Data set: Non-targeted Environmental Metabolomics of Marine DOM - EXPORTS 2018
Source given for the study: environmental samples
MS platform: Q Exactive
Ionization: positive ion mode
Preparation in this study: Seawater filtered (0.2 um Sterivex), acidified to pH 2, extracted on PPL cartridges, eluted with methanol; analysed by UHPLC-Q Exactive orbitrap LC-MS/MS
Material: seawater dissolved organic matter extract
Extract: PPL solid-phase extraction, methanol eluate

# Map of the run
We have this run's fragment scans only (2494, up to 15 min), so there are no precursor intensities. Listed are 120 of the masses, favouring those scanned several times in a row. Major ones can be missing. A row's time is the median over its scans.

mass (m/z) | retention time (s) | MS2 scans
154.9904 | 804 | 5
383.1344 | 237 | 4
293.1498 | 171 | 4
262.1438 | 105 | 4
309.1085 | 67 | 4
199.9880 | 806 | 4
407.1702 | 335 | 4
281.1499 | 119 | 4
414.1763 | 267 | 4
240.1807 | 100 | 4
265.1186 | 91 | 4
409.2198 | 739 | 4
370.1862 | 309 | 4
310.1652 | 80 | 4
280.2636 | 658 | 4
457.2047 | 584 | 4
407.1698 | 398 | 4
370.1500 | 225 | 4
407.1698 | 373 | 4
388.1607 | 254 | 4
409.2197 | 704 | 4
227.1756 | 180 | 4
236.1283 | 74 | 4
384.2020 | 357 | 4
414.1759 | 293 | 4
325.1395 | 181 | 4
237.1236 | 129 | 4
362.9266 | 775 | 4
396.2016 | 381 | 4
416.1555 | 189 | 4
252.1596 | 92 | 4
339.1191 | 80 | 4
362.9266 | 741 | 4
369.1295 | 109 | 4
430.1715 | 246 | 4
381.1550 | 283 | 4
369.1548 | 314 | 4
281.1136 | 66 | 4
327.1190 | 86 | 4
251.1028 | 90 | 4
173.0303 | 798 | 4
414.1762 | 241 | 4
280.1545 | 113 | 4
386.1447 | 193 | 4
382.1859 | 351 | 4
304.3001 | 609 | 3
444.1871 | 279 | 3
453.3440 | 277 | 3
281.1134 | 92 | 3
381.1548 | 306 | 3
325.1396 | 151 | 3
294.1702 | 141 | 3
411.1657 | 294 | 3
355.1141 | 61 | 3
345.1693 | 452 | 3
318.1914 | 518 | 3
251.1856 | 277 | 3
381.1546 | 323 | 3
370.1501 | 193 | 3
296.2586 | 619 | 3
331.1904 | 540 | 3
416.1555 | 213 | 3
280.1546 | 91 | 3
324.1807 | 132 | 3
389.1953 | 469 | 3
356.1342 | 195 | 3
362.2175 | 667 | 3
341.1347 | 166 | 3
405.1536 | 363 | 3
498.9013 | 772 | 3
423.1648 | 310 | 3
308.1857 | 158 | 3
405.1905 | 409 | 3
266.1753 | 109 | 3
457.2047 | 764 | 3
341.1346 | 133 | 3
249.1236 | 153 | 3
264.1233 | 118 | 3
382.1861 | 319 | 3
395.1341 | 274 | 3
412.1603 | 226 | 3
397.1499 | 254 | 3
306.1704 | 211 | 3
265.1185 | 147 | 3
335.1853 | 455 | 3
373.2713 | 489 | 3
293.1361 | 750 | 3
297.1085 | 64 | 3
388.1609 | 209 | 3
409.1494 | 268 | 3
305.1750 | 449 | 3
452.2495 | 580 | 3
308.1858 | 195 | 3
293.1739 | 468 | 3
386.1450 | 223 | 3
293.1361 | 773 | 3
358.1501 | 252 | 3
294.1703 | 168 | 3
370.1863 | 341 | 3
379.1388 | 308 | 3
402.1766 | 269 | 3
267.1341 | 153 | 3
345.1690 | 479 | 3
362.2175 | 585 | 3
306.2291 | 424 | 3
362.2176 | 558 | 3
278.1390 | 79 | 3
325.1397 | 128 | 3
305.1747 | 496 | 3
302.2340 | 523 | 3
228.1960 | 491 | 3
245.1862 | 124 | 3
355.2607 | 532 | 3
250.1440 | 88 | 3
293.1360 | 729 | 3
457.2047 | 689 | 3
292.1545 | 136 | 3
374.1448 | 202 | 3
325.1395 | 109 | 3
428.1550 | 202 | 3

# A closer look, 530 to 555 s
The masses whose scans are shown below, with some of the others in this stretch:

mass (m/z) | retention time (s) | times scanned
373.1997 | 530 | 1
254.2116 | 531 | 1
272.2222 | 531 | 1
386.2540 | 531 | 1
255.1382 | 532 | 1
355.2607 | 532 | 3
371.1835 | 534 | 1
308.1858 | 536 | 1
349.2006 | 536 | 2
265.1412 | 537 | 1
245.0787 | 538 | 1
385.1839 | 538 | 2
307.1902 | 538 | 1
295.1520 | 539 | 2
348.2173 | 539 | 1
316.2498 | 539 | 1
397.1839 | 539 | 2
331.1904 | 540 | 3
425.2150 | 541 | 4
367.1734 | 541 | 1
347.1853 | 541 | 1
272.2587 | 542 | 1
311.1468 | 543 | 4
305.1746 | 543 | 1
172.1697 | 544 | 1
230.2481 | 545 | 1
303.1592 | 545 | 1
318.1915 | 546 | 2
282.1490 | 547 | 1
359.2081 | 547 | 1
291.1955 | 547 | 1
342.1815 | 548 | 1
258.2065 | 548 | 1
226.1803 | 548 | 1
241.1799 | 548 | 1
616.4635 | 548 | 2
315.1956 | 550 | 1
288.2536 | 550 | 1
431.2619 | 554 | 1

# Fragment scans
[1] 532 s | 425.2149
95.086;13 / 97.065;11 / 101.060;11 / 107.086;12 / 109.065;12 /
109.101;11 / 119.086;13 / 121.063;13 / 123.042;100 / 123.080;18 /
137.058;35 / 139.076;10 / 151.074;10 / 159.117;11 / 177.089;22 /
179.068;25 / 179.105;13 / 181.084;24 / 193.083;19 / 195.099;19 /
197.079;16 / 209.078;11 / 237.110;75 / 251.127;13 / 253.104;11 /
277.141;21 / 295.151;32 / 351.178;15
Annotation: Fragments: 295.151 C14H24NaO5+, 237.110 C11H18NaO4+, 137.058 C6H10NaO2+, 123.042 C5H8NaO2+. C20H34NaO8+; most likely C20H34O8 as [M+Na]+. No structure assigned. (p = 0.86)

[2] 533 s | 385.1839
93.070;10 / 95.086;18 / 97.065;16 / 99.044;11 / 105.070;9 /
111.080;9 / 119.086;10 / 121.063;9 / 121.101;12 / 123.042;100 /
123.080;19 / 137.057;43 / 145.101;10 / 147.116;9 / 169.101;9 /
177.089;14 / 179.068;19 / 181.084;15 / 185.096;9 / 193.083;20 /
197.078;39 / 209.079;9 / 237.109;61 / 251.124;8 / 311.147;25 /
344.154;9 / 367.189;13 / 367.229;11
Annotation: Fragments: 311.147 C14H24NaO6+, 237.109 C11H18NaO4+, 197.078 C8H14NaO4+, 193.083 C9H14NaO3+, 137.057 C6H10NaO2+, 123.042 C5H8NaO2+. Ion formula probably C17H30NaO8+. (p = 0.62)

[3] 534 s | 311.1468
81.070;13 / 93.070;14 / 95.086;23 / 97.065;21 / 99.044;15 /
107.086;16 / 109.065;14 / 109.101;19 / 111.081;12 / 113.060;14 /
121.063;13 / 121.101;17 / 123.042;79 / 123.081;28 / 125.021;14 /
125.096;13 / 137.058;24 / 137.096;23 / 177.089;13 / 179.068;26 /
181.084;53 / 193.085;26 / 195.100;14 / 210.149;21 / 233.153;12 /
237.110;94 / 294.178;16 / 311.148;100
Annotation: Assigned product ions: 237.110 C11H18NaO4+, 181.084 C8H14NaO3+, 179.068 C8H12NaO3+, 123.042 C5H8NaO2+. Ion formula probably C14H24NaO6+. (p = 0.77)

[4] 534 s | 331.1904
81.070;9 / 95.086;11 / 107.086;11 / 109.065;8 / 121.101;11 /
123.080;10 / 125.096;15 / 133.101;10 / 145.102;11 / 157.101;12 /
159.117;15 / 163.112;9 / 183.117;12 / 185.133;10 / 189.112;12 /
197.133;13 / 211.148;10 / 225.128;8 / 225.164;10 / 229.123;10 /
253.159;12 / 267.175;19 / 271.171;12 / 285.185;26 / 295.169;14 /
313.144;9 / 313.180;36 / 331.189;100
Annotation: Assigned product ions: 313.180 C20H25O3+, 295.169 C20H23O2+, 285.185 C19H25O2+, 267.175 C19H23O+, 159.117 C12H15+, 125.096 C8H13O+. Composition C20H27O4+; not identified further. (p = 0.99)

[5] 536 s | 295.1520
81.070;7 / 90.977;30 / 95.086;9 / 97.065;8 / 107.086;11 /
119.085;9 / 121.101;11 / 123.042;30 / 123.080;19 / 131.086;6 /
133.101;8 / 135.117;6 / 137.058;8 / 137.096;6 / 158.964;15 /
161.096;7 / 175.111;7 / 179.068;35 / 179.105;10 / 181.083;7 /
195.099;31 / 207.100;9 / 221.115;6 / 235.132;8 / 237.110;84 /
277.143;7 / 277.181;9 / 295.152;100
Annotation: Fragment formulas: 237.110 C11H18NaO4+, 195.099 C9H16NaO3+, 179.068 C8H12NaO3+, 123.042 C5H8NaO2+, 121.101 C9H13+, 107.086 C8H11+. Ion formula probably C14H24NaO5+. (p = 0.58)

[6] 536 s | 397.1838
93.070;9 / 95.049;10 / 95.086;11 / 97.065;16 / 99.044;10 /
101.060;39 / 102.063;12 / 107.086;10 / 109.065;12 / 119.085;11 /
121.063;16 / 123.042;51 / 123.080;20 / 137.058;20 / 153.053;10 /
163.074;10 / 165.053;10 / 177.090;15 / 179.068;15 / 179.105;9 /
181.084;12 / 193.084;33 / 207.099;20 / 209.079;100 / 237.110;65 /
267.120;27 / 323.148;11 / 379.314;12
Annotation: Peaks explained: 237.110 C11H18NaO4+, 209.079 C9H14NaO4+, 123.042 C5H8NaO2+. C18H30NaO8+; most likely C18H30O8 as [M+Na]+. No structure assigned. (p = 0.86)

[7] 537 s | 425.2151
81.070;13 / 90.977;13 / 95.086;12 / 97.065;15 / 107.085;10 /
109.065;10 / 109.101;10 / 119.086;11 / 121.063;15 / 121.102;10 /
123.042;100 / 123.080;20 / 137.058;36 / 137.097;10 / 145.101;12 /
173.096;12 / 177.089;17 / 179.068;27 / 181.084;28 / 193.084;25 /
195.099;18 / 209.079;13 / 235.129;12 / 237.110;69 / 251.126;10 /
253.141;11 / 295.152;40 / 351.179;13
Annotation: Fragments: 295.152 C14H24NaO5+, 237.110 C11H18NaO4+, 137.058 C6H10NaO2+, 123.042 C5H8NaO2+. C20H34NaO8+; most likely C20H34O8 as [M+Na]+. No structure assigned. (p = 0.88)

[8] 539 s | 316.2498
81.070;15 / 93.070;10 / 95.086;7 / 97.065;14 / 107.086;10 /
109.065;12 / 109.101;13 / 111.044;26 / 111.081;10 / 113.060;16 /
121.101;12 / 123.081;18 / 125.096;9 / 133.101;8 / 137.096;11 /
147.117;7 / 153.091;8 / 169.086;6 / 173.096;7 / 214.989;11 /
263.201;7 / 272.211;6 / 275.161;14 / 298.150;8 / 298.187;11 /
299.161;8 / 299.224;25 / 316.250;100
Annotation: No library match. No confident formula. Mass differences fit NH3 to 299.224. Small ions: 113.060 C6H9O2+, 111.044 C6H7O2+, 109.101 C8H13+, 97.065 C6H9O+, 81.070 C6H9+.

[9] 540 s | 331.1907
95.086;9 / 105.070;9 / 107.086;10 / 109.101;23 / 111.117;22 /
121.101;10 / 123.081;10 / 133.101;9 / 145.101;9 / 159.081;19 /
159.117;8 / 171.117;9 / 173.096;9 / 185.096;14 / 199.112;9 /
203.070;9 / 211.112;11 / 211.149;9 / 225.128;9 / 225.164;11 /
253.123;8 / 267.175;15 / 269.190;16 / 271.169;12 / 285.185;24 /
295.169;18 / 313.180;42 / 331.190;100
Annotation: Assigned product ions: 313.180 C20H25O3+, 295.169 C20H23O2+, 285.185 C19H25O2+, 159.081 C11H11O+, 111.117 C8H15+, 109.101 C8H13+. Composition C20H27O4+; not identified further. (p = 1.00)

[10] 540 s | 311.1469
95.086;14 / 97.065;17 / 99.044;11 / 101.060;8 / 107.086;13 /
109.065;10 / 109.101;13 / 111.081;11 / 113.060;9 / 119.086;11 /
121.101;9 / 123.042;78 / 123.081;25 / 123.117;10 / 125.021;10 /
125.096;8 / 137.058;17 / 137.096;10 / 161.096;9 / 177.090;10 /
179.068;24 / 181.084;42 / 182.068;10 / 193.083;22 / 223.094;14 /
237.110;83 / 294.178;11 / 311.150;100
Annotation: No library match. Candidate ion formulas, none certain: C14H24NaO6+ 0.09. Small ions: 119.086 C9H11+, 109.101 C8H13+, 107.086 C8H11+, 97.065 C6H9O+, 95.086 C7H11+.

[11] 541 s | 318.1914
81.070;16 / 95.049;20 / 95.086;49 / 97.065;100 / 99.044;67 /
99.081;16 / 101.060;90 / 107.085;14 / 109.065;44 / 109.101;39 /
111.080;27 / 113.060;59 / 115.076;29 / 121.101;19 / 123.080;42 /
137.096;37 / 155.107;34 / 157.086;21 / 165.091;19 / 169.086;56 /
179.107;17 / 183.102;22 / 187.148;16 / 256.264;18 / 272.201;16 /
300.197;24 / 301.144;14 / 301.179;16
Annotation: Assigned product ions: 169.086 C9H13O3+, 113.060 C6H9O2+, 101.060 C5H9O2+, 99.044 C5H7O2+, 97.065 C6H9O+, 95.086 C7H11+. C15H28NO6+; most likely C15H24O6 as [M+NH4]+. No structure assigned. (p = 0.90)

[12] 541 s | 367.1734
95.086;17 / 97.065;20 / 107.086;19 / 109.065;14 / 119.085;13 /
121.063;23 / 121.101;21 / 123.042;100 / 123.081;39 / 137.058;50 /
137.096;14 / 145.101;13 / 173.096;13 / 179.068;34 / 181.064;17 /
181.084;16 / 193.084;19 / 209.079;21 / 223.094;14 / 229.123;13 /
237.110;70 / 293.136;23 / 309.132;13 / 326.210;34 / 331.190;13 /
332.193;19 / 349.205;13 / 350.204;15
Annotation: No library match. No confident formula. Small ions: 121.101 C9H13+, 109.065 C7H9O+, 107.086 C8H11+, 97.065 C6H9O+, 95.086 C7H11+.

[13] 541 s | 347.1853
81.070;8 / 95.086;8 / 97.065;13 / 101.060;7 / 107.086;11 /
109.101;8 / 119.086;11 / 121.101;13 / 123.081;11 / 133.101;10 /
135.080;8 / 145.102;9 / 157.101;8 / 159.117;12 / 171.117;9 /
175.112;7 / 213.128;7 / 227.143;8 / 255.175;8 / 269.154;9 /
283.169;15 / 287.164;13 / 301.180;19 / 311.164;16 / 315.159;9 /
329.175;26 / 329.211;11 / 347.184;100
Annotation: Peaks explained: 329.175 C20H25O4+, 311.164 C20H23O3+, 301.180 C19H25O3+, 283.169 C19H23O2+, 121.101 C9H13+, 97.065 C6H9O+. Composition C20H27O5+; not identified further. (p = 0.99)

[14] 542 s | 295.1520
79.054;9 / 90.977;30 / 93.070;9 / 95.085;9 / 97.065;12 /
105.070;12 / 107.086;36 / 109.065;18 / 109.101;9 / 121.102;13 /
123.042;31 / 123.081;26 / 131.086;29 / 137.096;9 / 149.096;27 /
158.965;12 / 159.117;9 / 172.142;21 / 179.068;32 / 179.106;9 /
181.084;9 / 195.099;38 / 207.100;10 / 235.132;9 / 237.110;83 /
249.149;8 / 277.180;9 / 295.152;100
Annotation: C14H24NaO5+; most likely C14H24O5 as [M+Na]+. No structure assigned. This scan alone may not settle the call. (p = 0.71)

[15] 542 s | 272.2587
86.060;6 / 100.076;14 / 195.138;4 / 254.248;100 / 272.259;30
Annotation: Fragments: 254.248 C16H32NO+, 100.076 C5H10NO+. C16H34NO2+; most likely C16H33NO2 as [M+H]+. No structure assigned. (p = 0.80).
Chance of each structure for C16H33NO2 [M+H]+:
CCCCCCCCCCCCN1CCOC(O)C1 (in silico), p=0.11
other, p=0.89

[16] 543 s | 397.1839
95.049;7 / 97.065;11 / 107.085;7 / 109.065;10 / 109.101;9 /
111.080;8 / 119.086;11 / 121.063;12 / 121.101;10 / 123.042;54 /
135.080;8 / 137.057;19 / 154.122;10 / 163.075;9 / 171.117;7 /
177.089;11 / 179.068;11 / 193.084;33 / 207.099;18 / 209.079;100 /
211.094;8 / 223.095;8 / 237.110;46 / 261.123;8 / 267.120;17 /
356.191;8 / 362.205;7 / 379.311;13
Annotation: Assigned ions: 237.110 C11H18NaO4+, 209.079 C9H14NaO4+, 123.042 C5H8NaO2+. C18H30NaO8+; most likely C18H30O8 as [M+Na]+. No structure assigned. (p = 0.85)

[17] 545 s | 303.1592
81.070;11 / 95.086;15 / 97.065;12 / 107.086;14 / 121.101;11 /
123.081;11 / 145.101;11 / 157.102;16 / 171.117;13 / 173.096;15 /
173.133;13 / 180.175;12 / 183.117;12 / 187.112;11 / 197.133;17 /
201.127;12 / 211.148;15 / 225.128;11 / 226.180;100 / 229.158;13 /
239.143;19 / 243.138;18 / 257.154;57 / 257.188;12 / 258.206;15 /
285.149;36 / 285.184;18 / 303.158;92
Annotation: Peaks explained: 285.149 C18H21O3+, 257.154 C17H21O2+, 243.138 C16H19O2+, 239.143 C17H19O+, 197.133 C15H17+, 157.102 C12H13+. Composition C18H23O4+; not identified further. (p = 1.00)

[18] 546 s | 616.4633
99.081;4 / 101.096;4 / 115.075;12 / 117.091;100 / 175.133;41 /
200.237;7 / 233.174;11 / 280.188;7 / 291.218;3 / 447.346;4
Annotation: PPG (10), CC(O)COC(C)COC(C)COC(C)COC(C)COC(C)COC(C)COC(C)COC(C)COC(C)CO or a close isomer (C30H62O11, [M+NH4]+). (p = 0.93). Likely class: Organooxygen compounds.
Chance of each structure for C30H62O11 [M+NH4]+:
PPG (10), CC(O)COC(C)COC(C)COC(C)COC(C)COC(C)COC(C)COC(C)COC(C)COC(C)CO, p=0.47
CC(O)COC(C)COC(C)COC(C)COC(C)COCC(C)OCC(C)OCC(C)OCC(C)OCC(C)O, p=0.10
other, p=0.43

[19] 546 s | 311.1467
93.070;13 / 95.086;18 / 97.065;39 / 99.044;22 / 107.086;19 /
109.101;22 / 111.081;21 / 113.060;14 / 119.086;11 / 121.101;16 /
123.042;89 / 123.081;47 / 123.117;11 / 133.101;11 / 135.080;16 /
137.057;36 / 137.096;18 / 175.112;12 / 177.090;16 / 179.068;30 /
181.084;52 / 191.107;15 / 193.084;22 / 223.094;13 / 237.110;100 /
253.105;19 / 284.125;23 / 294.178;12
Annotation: Assigned ions: 237.110 C11H18NaO4+, 181.084 C8H14NaO3+, 123.042 C5H8NaO2+, 97.065 C6H9O+. Ion formula probably C14H24NaO6+. (p = 0.77)

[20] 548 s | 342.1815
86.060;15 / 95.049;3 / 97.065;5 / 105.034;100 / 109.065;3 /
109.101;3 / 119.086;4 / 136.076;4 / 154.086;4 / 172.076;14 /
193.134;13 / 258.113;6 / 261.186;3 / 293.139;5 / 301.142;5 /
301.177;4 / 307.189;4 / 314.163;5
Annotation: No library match. Candidate ion formulas, none certain: C19H24N3O3+ 0.76. Top candidate: [M+H]+ of C19H23N3O3. Under C19H24N3O3+: fragments: 105.034 C7H5O+, 86.060 C4H8NO+.

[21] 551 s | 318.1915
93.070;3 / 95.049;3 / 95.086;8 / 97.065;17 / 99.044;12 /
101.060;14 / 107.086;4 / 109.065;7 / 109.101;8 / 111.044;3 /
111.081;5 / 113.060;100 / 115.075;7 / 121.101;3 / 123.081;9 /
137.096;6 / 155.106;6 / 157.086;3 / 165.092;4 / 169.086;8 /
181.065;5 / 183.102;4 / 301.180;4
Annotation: Peaks explained: 113.060 C6H9O2+, 101.060 C5H9O2+, 97.065 C6H9O+. C15H28NO6+; most likely C15H24O6 as [M+NH4]+. No structure assigned. (p = 0.88)

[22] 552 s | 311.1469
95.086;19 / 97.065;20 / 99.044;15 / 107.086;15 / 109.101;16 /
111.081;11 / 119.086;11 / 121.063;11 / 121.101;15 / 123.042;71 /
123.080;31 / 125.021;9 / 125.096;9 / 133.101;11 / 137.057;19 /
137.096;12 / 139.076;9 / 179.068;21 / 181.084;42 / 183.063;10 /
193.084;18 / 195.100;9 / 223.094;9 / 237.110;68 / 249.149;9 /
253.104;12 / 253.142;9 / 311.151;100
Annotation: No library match. Candidate ion formulas, none certain: C14H24NaO6+ 0.10. Small ions: 121.101 C9H13+, 109.101 C8H13+, 99.044 C5H7O2+, 97.065 C6H9O+, 95.086 C7H11+.

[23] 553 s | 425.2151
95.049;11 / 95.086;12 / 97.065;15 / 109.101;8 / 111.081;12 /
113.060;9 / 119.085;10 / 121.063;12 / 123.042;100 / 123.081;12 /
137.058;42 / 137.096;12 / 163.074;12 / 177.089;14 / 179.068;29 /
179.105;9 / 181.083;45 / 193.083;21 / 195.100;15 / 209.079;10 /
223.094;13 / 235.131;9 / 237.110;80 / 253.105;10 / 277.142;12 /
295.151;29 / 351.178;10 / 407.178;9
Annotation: Assigned ions: 295.151 C14H24NaO5+, 237.110 C11H18NaO4+, 181.083 C8H14NaO3+, 179.068 C8H12NaO3+, 137.058 C6H10NaO2+, 123.042 C5H8NaO2+. C20H34NaO8+; most likely C20H34O8 as [M+Na]+. No structure assigned. (p = 0.86)

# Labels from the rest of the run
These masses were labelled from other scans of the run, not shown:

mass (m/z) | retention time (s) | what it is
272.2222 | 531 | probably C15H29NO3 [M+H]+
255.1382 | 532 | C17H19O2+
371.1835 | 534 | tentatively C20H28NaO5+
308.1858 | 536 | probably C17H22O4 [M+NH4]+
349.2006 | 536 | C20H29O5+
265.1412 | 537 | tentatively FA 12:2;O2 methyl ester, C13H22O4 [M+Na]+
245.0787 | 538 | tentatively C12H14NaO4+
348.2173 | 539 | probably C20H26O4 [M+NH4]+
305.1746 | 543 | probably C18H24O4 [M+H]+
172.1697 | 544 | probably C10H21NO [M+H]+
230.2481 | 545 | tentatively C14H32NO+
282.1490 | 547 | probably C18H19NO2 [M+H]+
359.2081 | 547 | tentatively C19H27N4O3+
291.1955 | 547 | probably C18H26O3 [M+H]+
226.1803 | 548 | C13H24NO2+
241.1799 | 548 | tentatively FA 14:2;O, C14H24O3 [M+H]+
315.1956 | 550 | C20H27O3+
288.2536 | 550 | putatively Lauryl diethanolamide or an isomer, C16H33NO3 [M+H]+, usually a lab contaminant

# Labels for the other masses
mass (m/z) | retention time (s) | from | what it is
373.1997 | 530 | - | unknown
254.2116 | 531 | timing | probably [M+H-H2O]+ of the molecule that gives 272.2222 (C15H29NO3)
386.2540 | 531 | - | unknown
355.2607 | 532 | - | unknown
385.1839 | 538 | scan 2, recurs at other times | tentatively C17H30NaO8+ (perhaps background, or a peak's tail)
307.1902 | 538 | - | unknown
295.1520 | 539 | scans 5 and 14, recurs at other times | probably C14H24O5 [M+Na]+ (perhaps background, or a peak's tail)
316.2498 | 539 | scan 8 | unknown
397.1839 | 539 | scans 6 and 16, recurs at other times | probably C18H30O8 [M+Na]+ (perhaps background, or a peak's tail)
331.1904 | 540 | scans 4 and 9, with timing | probably [M+H]+ of the molecule that gives 348.2173 (C20H26O4)
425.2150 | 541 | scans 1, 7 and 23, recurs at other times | probably C20H34O8 [M+Na]+ (perhaps background, or a peak's tail)
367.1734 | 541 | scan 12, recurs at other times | unknown (perhaps background, or a peak's tail)
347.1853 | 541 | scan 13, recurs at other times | C20H27O5+ (perhaps background, or a peak's tail)
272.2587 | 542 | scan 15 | probably C16H33NO2 [M+H]+
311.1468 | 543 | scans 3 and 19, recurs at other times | tentatively C14H24NaO6+ (perhaps background, or a peak's tail)
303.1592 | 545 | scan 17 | C18H23O4+
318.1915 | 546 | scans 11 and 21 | probably C15H24O6 [M+NH4]+
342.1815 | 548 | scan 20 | unknown
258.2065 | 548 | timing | probably [M+NH4]+ of the molecule that gives 241.1799 (tentatively FA 14:2;O)
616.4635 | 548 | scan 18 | PPG (10) or an isomer, C30H62O11 [M+NH4]+, usually a lab contaminant
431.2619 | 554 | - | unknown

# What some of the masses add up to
- At 531 s, 2 masses probably come from one molecule, C15H29NO3: 272.2222 [M+H]+ and 254.2116 [M+H-H2O]+.
- At 539 s, 2 masses probably come from one molecule, C20H26O4: 348.2173 [M+NH4]+ and 331.1904 [M+H]+.
- At 548 s, 2 masses probably come from one molecule, tentatively FA 14:2;O (C14H24O3): 241.1799 [M+H]+ and 258.2065 [M+NH4]+.